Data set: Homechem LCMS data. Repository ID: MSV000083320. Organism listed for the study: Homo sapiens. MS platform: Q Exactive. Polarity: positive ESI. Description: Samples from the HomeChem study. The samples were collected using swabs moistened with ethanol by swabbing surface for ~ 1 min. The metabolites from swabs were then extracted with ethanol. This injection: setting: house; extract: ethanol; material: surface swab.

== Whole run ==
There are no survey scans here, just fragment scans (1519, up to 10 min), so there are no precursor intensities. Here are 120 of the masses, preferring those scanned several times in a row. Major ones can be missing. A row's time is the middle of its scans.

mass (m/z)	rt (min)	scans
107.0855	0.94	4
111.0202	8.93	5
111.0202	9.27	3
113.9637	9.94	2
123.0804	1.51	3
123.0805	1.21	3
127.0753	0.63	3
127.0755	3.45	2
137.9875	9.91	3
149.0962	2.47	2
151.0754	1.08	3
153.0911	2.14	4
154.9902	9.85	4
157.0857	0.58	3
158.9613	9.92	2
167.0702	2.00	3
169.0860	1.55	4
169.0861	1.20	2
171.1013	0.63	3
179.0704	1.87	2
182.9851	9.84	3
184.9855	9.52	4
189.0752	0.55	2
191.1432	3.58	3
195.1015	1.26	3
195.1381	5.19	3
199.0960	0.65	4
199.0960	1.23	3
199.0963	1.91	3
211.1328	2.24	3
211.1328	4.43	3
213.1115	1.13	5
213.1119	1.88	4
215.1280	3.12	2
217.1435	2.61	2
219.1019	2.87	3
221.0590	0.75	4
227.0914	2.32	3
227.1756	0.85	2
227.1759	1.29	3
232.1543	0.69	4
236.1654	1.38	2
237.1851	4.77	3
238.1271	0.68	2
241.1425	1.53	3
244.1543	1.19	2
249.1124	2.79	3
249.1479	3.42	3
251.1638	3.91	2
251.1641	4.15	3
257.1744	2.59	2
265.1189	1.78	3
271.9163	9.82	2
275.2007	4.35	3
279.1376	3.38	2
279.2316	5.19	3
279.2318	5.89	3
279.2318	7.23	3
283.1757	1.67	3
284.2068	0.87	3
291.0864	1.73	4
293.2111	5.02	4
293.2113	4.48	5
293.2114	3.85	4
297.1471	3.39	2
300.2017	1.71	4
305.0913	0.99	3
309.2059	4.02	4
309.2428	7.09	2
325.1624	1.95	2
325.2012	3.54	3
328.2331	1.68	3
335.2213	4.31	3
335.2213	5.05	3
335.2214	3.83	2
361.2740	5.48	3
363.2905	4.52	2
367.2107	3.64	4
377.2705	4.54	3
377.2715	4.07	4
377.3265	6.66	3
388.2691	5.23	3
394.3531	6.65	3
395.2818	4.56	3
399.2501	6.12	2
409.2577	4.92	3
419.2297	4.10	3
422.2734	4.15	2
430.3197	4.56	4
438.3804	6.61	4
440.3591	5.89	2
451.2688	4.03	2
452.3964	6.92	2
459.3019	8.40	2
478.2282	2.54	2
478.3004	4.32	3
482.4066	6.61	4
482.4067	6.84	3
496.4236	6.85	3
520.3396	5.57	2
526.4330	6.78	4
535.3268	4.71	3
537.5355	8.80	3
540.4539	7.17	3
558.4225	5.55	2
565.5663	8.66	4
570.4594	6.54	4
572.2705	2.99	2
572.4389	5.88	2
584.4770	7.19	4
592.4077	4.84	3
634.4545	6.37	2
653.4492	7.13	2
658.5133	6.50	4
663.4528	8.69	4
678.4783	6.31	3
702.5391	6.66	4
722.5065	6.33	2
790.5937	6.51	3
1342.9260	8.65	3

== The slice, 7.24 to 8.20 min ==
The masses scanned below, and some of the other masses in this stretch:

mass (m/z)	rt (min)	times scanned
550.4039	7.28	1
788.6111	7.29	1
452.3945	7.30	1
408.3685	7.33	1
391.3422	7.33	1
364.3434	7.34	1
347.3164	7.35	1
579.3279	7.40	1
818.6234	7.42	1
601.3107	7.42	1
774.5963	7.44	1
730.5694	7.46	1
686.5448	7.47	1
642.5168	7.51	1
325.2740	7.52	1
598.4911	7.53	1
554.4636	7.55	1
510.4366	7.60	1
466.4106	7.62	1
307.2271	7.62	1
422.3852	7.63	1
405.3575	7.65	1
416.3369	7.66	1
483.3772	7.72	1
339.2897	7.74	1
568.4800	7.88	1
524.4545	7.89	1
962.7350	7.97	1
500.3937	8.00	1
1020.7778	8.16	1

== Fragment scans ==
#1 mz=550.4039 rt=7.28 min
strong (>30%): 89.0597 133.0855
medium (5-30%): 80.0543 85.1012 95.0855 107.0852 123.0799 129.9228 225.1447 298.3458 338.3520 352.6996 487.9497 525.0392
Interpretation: Low-mass fragments fit 107.0852 C8H11+, 95.0855 C7H11+, 89.0597 C4H9O2+, 85.1012 C6H13+.

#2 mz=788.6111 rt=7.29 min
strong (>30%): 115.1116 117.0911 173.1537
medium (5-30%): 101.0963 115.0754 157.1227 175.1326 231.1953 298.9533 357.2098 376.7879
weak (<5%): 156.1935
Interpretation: Likely formula C40H82O13 ([M+NH4]+, ion C40H86NO13+). Confidence 0.87. Likely class: Organooxygen compounds.
Possible structures for C40H82O13 [M+NH4]+ (probability):
- CCCCOCC(C)OCC(C)OCC(C)OCC(C)OCC(C)OCC(C)OCC(C)OCC(C)OCC(C)OCC(C)OCC(C)OCC(C)O, p=49%
- CCCCOC(C)COC(C)COC(C)COC(C)COC(C)COC(C)COC(C)COC(C)COC(C)COC(C)COC(C)COC(C)CO, p=15%
- other, p=36%
Peak assignments:
- 101.0963 C6H13O+
- 115.0754 C6H11O2+
- 115.1116 C7H15O+
- 117.0911 C6H13O2+
- 157.1227 C9H17O2+
- 173.1537 C10H21O2+
- 175.1326 C9H19O3+
- 231.1953 C13H27O3+

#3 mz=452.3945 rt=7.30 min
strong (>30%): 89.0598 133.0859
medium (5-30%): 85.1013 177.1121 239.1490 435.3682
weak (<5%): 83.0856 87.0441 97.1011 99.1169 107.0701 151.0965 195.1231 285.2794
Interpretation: [M+NH4]+ of C24H50O6; probably CCCCCCCCCCCCCCOCCOCCOCCOCCOCCO or a near isomer. Confidence 0.73. Likely class: Organooxygen compounds.
Peak assignments:
- 85.1013 C6H13+
- 239.1490 C10H23O6+
- 435.3682 C24H51O6+ loss of NH3

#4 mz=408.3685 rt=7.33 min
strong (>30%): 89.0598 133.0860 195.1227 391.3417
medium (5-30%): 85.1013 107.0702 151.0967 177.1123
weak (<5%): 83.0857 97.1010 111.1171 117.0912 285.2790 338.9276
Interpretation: [M+NH4]+ of C22H46O5; a weak lead is 2-[2-[2-(2-tetradecoxyethoxy)ethoxy]ethoxy]ethanol, CCCCCCCCCCCCCCOCCOCCOCCOCCO or something close to it. Confidence 0.69. Likely class: Organooxygen compounds.
Peak assignments:
- 85.1013 C6H13+
- 107.0702 C4H11O3+
- 151.0967 C6H15O4+
- 195.1227 C8H19O5+
- 391.3417 C22H47O5+ loss of NH3

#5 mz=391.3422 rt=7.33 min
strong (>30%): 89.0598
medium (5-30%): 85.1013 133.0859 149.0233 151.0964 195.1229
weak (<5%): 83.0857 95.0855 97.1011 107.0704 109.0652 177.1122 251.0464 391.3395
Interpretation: Elutes with scan 4, and together they fit one molecule, C22H46O5, as [M+NH4]+ there and [M+H]+ here. [M+H]+ of C22H46O5; a weak lead is 2-[2-[2-(2-tetradecoxyethoxy)ethoxy]ethoxy]ethanol, CCCCCCCCCCCCCCOCCOCCOCCOCCO or something close to it. Confidence 0.69. Likely class: Organooxygen compounds.
Peak assignments:
- 85.1013 C6H13+
- 107.0704 C4H11O3+
- 151.0964 C6H15O4+
- 195.1229 C8H19O5+ loss of C14H28
- 391.3395 C22H47O5+ (precursor)

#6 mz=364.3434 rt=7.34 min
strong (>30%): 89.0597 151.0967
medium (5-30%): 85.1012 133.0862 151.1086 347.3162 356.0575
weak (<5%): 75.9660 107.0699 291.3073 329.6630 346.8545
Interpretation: [M+NH4]+ of C20H42O4; a weak lead is 2-[2-(2-tetradecoxyethoxy)ethoxy]ethanol, CCCCCCCCCCCCCCOCCOCCOCCO or something close to it. Confidence 0.60. Likely class: Organooxygen compounds.
Peak assignments:
- 85.1012 C6H13+
- 107.0699 C4H11O3+
- 151.0967 C6H15O4+
- 347.3162 C20H43O4+ loss of NH3

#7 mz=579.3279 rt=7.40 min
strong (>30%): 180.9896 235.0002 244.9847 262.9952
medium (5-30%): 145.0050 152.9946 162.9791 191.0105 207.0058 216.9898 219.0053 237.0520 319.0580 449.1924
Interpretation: Ion formula probably C28H52O10P+. Confidence 0.67.
Peak assignments:
- 145.0050 C5H6O3P+
- 152.9946 C3H6O5P+
- 162.9791 C4H4O5P+
- 180.9896 C4H6O6P+
- 191.0105 C6H8O5P+
- 207.0058 C6H8O6P+
- 216.9898 C7H6O6P+
- 219.0053 C7H8O6P+
- 235.0002 C7H8O7P+
- 237.0520 C8H14O6P+
- 244.9847 C8H6O7P+
- 262.9952 C8H8O8P+
- 449.1924 C20H34O9P+ loss of C8H18O

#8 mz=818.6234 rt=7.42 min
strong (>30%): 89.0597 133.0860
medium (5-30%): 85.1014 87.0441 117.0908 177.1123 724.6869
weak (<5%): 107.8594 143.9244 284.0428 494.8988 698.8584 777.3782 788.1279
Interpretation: Likely formula C41H84O14 ([M+NH4]+, ion C41H88NO14+). Confidence 0.82.
Possible structures for C41H84O14 [M+NH4]+ (probability):
- CCCCCCCCCCCCCCCOCCOCCOCCOCCOCCOCCOCCOCCOCCOCCOCCOCCOCCO, p=50%
- other, p=50%
Peak assignments:
- 85.1014 C6H13+
- 87.0441 C4H7O2+
- 89.0597 C4H9O2+
- 117.0908 C6H13O2+
- 133.0860 C6H13O3+
- 177.1123 C8H17O4+

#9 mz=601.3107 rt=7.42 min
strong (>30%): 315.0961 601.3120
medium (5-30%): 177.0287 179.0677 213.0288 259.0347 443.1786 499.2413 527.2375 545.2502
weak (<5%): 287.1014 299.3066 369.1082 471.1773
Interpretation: Likely formula C28H51O10P ([M+Na]+, ion C28H51NaO10P+). A better scan would help confirm this. Confidence 0.77.
Peak assignments:
- 177.0287 C4H11NaO4P+
- 179.0677 C8H12NaO3+
- 213.0288 C7H11NaO4P+
- 259.0347 C8H13NaO6P+
- 287.1014 C11H21NaO5P+
- 315.0961 C12H21NaO6P+
- 369.1082 C15H23NaO7P+
- 443.1786 C19H33NaO8P+ loss of C9H18O2
- 471.1773 C20H33NaO9P+ loss of C8H18O
- 499.2413 C23H41NaO8P+ loss of C5H10O2
- 527.2375 C24H41NaO9P+ loss of C4H10O
- 545.2502 C24H43NaO10P+ loss of C4H8
- 601.3120 C28H51NaO10P+ (precursor)

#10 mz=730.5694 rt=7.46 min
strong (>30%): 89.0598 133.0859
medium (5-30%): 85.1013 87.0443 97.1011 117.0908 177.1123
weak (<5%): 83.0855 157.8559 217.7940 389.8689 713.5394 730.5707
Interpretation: [M+NH4]+ of C37H76O12; a weak lead is CCCCCCCCCCCCCCCOCCOCCOCCOCCOCCOCCOCCOCCOCCOCCOCCO or something close to it. Confidence 0.52. Likely class: Organooxygen compounds.
Possible structures for C37H76O12 [M+NH4]+ (probability):
- CCCCCCCCCCCCCCCOCCOCCOCCOCCOCCOCCOCCOCCOCCOCCOCCO, p=41%
- other, p=59%
Peak assignments:
- 83.0855 C6H11+
- 85.1013 C6H13+
- 87.0443 C4H7O2+
- 89.0598 C4H9O2+
- 97.1011 C7H13+
- 117.0908 C6H13O2+
- 133.0859 C6H13O3+
- 177.1123 C8H17O4+
- 730.5707 C37H80NO12+ (precursor)

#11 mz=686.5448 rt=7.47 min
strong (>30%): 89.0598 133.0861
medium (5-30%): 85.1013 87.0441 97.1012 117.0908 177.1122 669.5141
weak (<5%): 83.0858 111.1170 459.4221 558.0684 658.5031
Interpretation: Ion formula probably C35H76NO11+. A better scan would help confirm this. Confidence 0.68.
Peak assignments:
- 83.0858 C6H11+
- 85.1013 C6H13+
- 87.0441 C4H7O2+
- 89.0598 C4H9O2+
- 97.1012 C7H13+
- 117.0908 C6H13O2+
- 133.0861 C6H13O3+
- 177.1122 C8H17O4+
- 669.5141 C35H73O11+ loss of NH3

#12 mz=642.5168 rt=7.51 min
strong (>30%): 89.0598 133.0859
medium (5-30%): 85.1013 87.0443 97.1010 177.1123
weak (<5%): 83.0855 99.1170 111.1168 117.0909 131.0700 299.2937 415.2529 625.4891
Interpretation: [M+NH4]+ of C33H68O10; a weak lead is CCCCCCCCCCCCCCCOCCOCCOCCOCCOCCOCCOCCOCCOCCO or something close to it. Confidence 0.51. Likely class: Organooxygen compounds.
Peak assignments:
- 85.1013 C6H13+
- 87.0443 C4H7O2+
- 89.0598 C4H9O2+
- 97.1010 C7H13+
- 117.0909 C6H13O2+
- 133.0859 C6H13O3+
- 177.1123 C8H17O4+

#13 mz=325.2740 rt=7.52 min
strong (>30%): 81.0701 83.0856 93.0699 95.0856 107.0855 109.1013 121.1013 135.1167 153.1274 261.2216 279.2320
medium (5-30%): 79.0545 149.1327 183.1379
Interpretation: Likely formula C20H36O3 ([M+H]+, ion C20H37O3+). Confidence 0.99. Likely class: Fatty Acyls.
Peak assignments:
- 79.0545 C6H7+
- 81.0701 C6H9+
- 83.0856 C6H11+
- 93.0699 C7H9+
- 95.0856 C7H11+
- 107.0855 C8H11+
- 109.1013 C8H13+
- 121.1013 C9H13+
- 135.1167 C10H15+ loss of C10H22O3
- 149.1327 C11H17+ loss of C9H20O3
- 153.1274 C10H17O+ loss of C10H20O2
- 183.1379 C11H19O2+ loss of C9H18O
- 261.2216 C18H29O+
- 279.2320 C18H31O2+ loss of C2H6O

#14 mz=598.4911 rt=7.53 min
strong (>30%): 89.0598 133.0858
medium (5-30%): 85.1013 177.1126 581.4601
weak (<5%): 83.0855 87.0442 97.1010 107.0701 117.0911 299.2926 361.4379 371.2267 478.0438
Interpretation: [M+NH4]+ of C31H64O9; a weak lead is CCCCCCCCCCCCCCCOCCOCCOCCOCCOCCOCCOCCOCCO or something close to it. Confidence 0.68. Likely class: Organooxygen compounds.
Peak assignments:
- 83.0855 C6H11+
- 85.1013 C6H13+
- 87.0442 C4H7O2+
- 117.0911 C6H13O2+
- 371.2267 C16H35O9+
- 581.4601 C31H65O9+ loss of NH3

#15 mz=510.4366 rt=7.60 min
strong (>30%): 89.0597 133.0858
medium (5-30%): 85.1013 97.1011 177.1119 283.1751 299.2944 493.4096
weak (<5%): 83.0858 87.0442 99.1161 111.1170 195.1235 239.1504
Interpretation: [M+NH4]+ of C27H56O7; a weak lead is CCCCCCCCCCCCCCCOCCOCCOCCOCCOCCOCCO or something close to it. Confidence 0.50. Likely class: Organooxygen compounds.
Peak assignments:
- 83.0858 C6H11+
- 85.1013 C6H13+
- 97.1011 C7H13+
- 283.1751 C12H27O7+
- 493.4096 C27H57O7+ loss of NH3

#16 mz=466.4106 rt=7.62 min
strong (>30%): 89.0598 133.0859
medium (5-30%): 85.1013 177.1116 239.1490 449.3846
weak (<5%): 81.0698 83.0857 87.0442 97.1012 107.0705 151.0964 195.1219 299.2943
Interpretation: [M+NH4]+ of C25H52O6; a weak lead is CCCCCCCCCCCCCCCOCCOCCOCCOCCOCCO or something close to it. Confidence 0.54. Likely class: Organooxygen compounds.
Peak assignments:
- 83.0857 C6H11+
- 85.1013 C6H13+
- 151.0964 C6H15O4+
- 239.1490 C10H23O6+
- 449.3846 C25H53O6+ loss of NH3

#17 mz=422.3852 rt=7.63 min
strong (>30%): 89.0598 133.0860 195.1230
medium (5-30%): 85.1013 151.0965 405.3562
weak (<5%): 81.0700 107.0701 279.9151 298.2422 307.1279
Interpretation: [M+NH4]+ of C23H48O5; a weak lead is 2-[2-[2-(2-pentadecoxyethoxy)ethoxy]ethoxy]ethanol, CCCCCCCCCCCCCCCOCCOCCOCCOCCO or something close to it. Confidence 0.51. Likely class: Organooxygen compounds.
Peak assignments:
- 85.1013 C6H13+
- 151.0965 C6H15O4+
- 195.1230 C8H19O5+
- 405.3562 C23H49O5+ loss of NH3

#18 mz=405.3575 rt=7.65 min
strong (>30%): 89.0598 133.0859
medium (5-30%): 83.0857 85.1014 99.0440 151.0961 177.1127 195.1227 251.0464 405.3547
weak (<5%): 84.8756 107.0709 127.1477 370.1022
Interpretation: Elutes with scan 17, and together they fit one molecule, C23H48O5, as [M+NH4]+ there and [M+H]+ here. [M+H]+ of C23H48O5; a weak lead is 2-[2-[2-(2-pentadecoxyethoxy)ethoxy]ethoxy]ethanol, CCCCCCCCCCCCCCCOCCOCCOCCOCCO or something close to it. Confidence 0.69. Likely class: Organooxygen compounds.
Peak assignments:
- 83.0857 C6H11+
- 85.1014 C6H13+
- 99.0440 C5H7O2+
- 107.0709 C4H11O3+
- 127.1477 C9H19+
- 151.0961 C6H15O4+
- 195.1227 C8H19O5+
- 405.3547 C23H49O5+ (precursor)

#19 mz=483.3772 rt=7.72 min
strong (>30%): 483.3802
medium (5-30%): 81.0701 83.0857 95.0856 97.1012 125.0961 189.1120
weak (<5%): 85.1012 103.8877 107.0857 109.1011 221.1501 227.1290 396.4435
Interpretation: Low-mass fragments fit 125.0961 C8H13O+, 109.1011 C8H13+, 107.0857 C8H11+, 97.1012 C7H13+, 95.0856 C7H11+, 85.1012 C6H13+, 83.0857 C6H11+, 81.0701 C6H9+. Tentative formulas, best first: C27H51N2O5+ 0.15.

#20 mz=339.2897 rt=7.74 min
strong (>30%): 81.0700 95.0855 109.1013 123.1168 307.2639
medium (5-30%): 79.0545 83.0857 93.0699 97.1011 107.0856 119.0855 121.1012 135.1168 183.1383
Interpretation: Ion formula probably C21H39O3+. A better scan would help confirm this. Confidence 0.85.
Peak assignments:
- 79.0545 C6H7+
- 81.0700 C6H9+
- 83.0857 C6H11+
- 93.0699 C7H9+
- 95.0855 C7H11+
- 97.1011 C7H13+
- 107.0856 C8H11+
- 109.1013 C8H13+
- 119.0855 C9H11+
- 121.1012 C9H13+
- 123.1168 C9H15+
- 135.1168 C10H15+
- 183.1383 C11H19O2+ loss of C10H20O
- 307.2639 C20H35O2+ loss of CH4O

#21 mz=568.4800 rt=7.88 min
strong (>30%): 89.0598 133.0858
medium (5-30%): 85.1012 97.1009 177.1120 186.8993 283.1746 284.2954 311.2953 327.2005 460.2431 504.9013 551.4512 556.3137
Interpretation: [M+NH4]+ of C30H62O8; a weak lead is CCCCCCCCCCCCCCCCOCCOCCOCCOCCOCCOCCOCCO or something close to it. Confidence 0.67. Likely class: Organooxygen compounds.
Peak assignments:
- 85.1012 C6H13+
- 97.1009 C7H13+
- 283.1746 C12H27O7+
- 284.2954 C18H38NO+
- 311.2953 C20H39O2+
- 327.2005 C14H31O8+
- 551.4512 C30H63O8+ loss of NH3

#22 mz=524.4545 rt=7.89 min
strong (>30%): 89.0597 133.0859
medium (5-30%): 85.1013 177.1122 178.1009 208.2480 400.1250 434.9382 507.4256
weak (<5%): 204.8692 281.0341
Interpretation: [M+NH4]+ of C28H58O7; a weak lead is CCCCCCCCCCCCCCCCOCCOCCOCCOCCOCCOCCO or something close to it. Confidence 0.54. Likely class: Organooxygen compounds.
Peak assignments:
- 85.1013 C6H13+
- 507.4256 C28H59O7+ loss of NH3

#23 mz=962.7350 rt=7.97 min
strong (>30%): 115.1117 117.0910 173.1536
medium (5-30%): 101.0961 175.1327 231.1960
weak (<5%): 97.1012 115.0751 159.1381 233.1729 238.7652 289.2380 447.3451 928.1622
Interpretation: Ion formula probably C49H104NO16+. Confidence 0.50.
Possible structures for C49H100O16 [M+NH4]+ (probability):
- CCCCOCC(C)OCC(C)OCC(C)OCC(C)OCC(C)OCC(C)OCC(C)OCC(C)OCC(C)OCC(C)OCC(C)OCC(C)OCC(C)OCC(C)OCC(C)O (in silico), p=13%
- other, p=87%
Peak assignments:
- 101.0961 C6H13O+
- 115.1117 C7H15O+
- 117.0910 C6H13O2+
- 173.1536 C10H21O2+
- 175.1327 C9H19O3+
- 231.1960 C13H27O3+

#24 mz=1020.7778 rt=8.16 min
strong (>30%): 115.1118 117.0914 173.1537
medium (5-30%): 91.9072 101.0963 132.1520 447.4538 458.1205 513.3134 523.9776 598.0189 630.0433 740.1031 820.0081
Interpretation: Likely formula C52H106O17 ([M+NH4]+, ion C52H110NO17+). A better scan would help confirm this. Confidence 0.73.
Peak assignments:
- 101.0963 C6H13O+
- 115.1118 C7H15O+
- 117.0914 C6H13O2+
- 173.1537 C10H21O2+

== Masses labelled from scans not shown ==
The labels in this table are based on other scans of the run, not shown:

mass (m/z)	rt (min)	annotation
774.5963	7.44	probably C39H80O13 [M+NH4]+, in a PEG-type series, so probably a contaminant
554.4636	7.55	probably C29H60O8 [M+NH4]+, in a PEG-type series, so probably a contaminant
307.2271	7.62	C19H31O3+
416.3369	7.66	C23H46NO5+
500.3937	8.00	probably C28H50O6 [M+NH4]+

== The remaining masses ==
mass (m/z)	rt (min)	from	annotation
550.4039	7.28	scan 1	unassigned
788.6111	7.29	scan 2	probably C40H82O13 [M+NH4]+
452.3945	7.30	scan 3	likely CCCCCCCCCCCCCCOCCOCCOCCOCCOCCO or an isomer, C24H50O6 [M+NH4]+, usually a lab contaminant
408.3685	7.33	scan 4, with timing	probably [M+NH4]+ of the molecule that gives 391.3422 (C22H46O5), usually a lab contaminant
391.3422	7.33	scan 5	tentatively 2-[2-[2-(2-tetradecoxyethoxy)ethoxy]ethoxy]ethanol or an isomer, C22H46O5 [M+H]+, usually a lab contaminant
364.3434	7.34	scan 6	tentatively 2-[2-(2-tetradecoxyethoxy)ethoxy]ethanol or an isomer, C20H42O4 [M+NH4]+, usually a lab contaminant
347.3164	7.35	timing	probably [M+H]+ of the molecule that gives 364.3434 (tentatively 2-[2-(2-tetradecoxyethoxy)ethoxy]ethanol or an isomer), usually a lab contaminant
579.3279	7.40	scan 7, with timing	probably [M+H]+ of the molecule that gives 601.3107 (C28H51O10P)
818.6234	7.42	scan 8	probably C41H84O14 [M+NH4]+, in a PEG-type series, so probably a contaminant
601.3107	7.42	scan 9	probably C28H51O10P [M+Na]+
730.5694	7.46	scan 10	tentatively CCCCCCCCCCCCCCCOCCOCCOCCOCCOCCOCCOCCOCCOCCOCCOCCO or an isomer, C37H76O12 [M+NH4]+, usually a lab contaminant
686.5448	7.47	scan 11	tentatively C35H76NO11+, in a PEG-type series, so probably a contaminant
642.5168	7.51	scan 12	tentatively CCCCCCCCCCCCCCCOCCOCCOCCOCCOCCOCCOCCOCCOCCO or an isomer, C33H68O10 [M+NH4]+, usually a lab contaminant
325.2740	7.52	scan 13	probably C20H36O3 [M+H]+
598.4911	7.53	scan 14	tentatively CCCCCCCCCCCCCCCOCCOCCOCCOCCOCCOCCOCCOCCO or an isomer, C31H64O9 [M+NH4]+, usually a lab contaminant
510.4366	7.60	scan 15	tentatively CCCCCCCCCCCCCCCOCCOCCOCCOCCOCCOCCO or an isomer, C27H56O7 [M+NH4]+, usually a lab contaminant
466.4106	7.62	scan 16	tentatively CCCCCCCCCCCCCCCOCCOCCOCCOCCOCCO or an isomer, C25H52O6 [M+NH4]+, usually a lab contaminant
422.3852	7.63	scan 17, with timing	probably [M+NH4]+ of the molecule that gives 405.3575 (C23H48O5), usually a lab contaminant
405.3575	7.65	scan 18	tentatively 2-[2-[2-(2-pentadecoxyethoxy)ethoxy]ethoxy]ethanol or an isomer, C23H48O5 [M+H]+, usually a lab contaminant
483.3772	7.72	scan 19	unassigned
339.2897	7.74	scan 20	tentatively C21H39O3+
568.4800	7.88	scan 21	tentatively CCCCCCCCCCCCCCCCOCCOCCOCCOCCOCCOCCOCCO or an isomer, C30H62O8 [M+NH4]+, usually a lab contaminant
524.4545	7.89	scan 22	tentatively CCCCCCCCCCCCCCCCOCCOCCOCCOCCOCCOCCO or an isomer, C28H58O7 [M+NH4]+, usually a lab contaminant
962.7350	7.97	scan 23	tentatively C49H104NO16+
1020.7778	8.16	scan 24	probably C52H106O17 [M+NH4]+

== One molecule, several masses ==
- At 7.33 min, 2 masses probably come from one molecule, tentatively 2-[2-[2-(2-tetradecoxyethoxy)ethoxy]ethoxy]ethanol or an isomer (C22H46O5), usually a lab contaminant: 391.3422 [M+H]+ and 408.3685 [M+NH4]+.
- At 7.34 min, 2 masses probably come from one molecule, tentatively 2-[2-(2-tetradecoxyethoxy)ethoxy]ethanol or an isomer (C20H42O4), usually a lab contaminant: 364.3434 [M+NH4]+ and 347.3164 [M+H]+.
- At 7.42 min, 2 masses probably come from one molecule, C28H51O10P: 601.3107 [M+Na]+ and 579.3279 [M+H]+.
- At 7.65 min, 2 masses probably come from one molecule, tentatively 2-[2-[2-(2-pentadecoxyethoxy)ethoxy]ethoxy]ethanol or an isomer (C23H48O5), usually a lab contaminant: 405.3575 [M+H]+ and 422.3852 [M+NH4]+.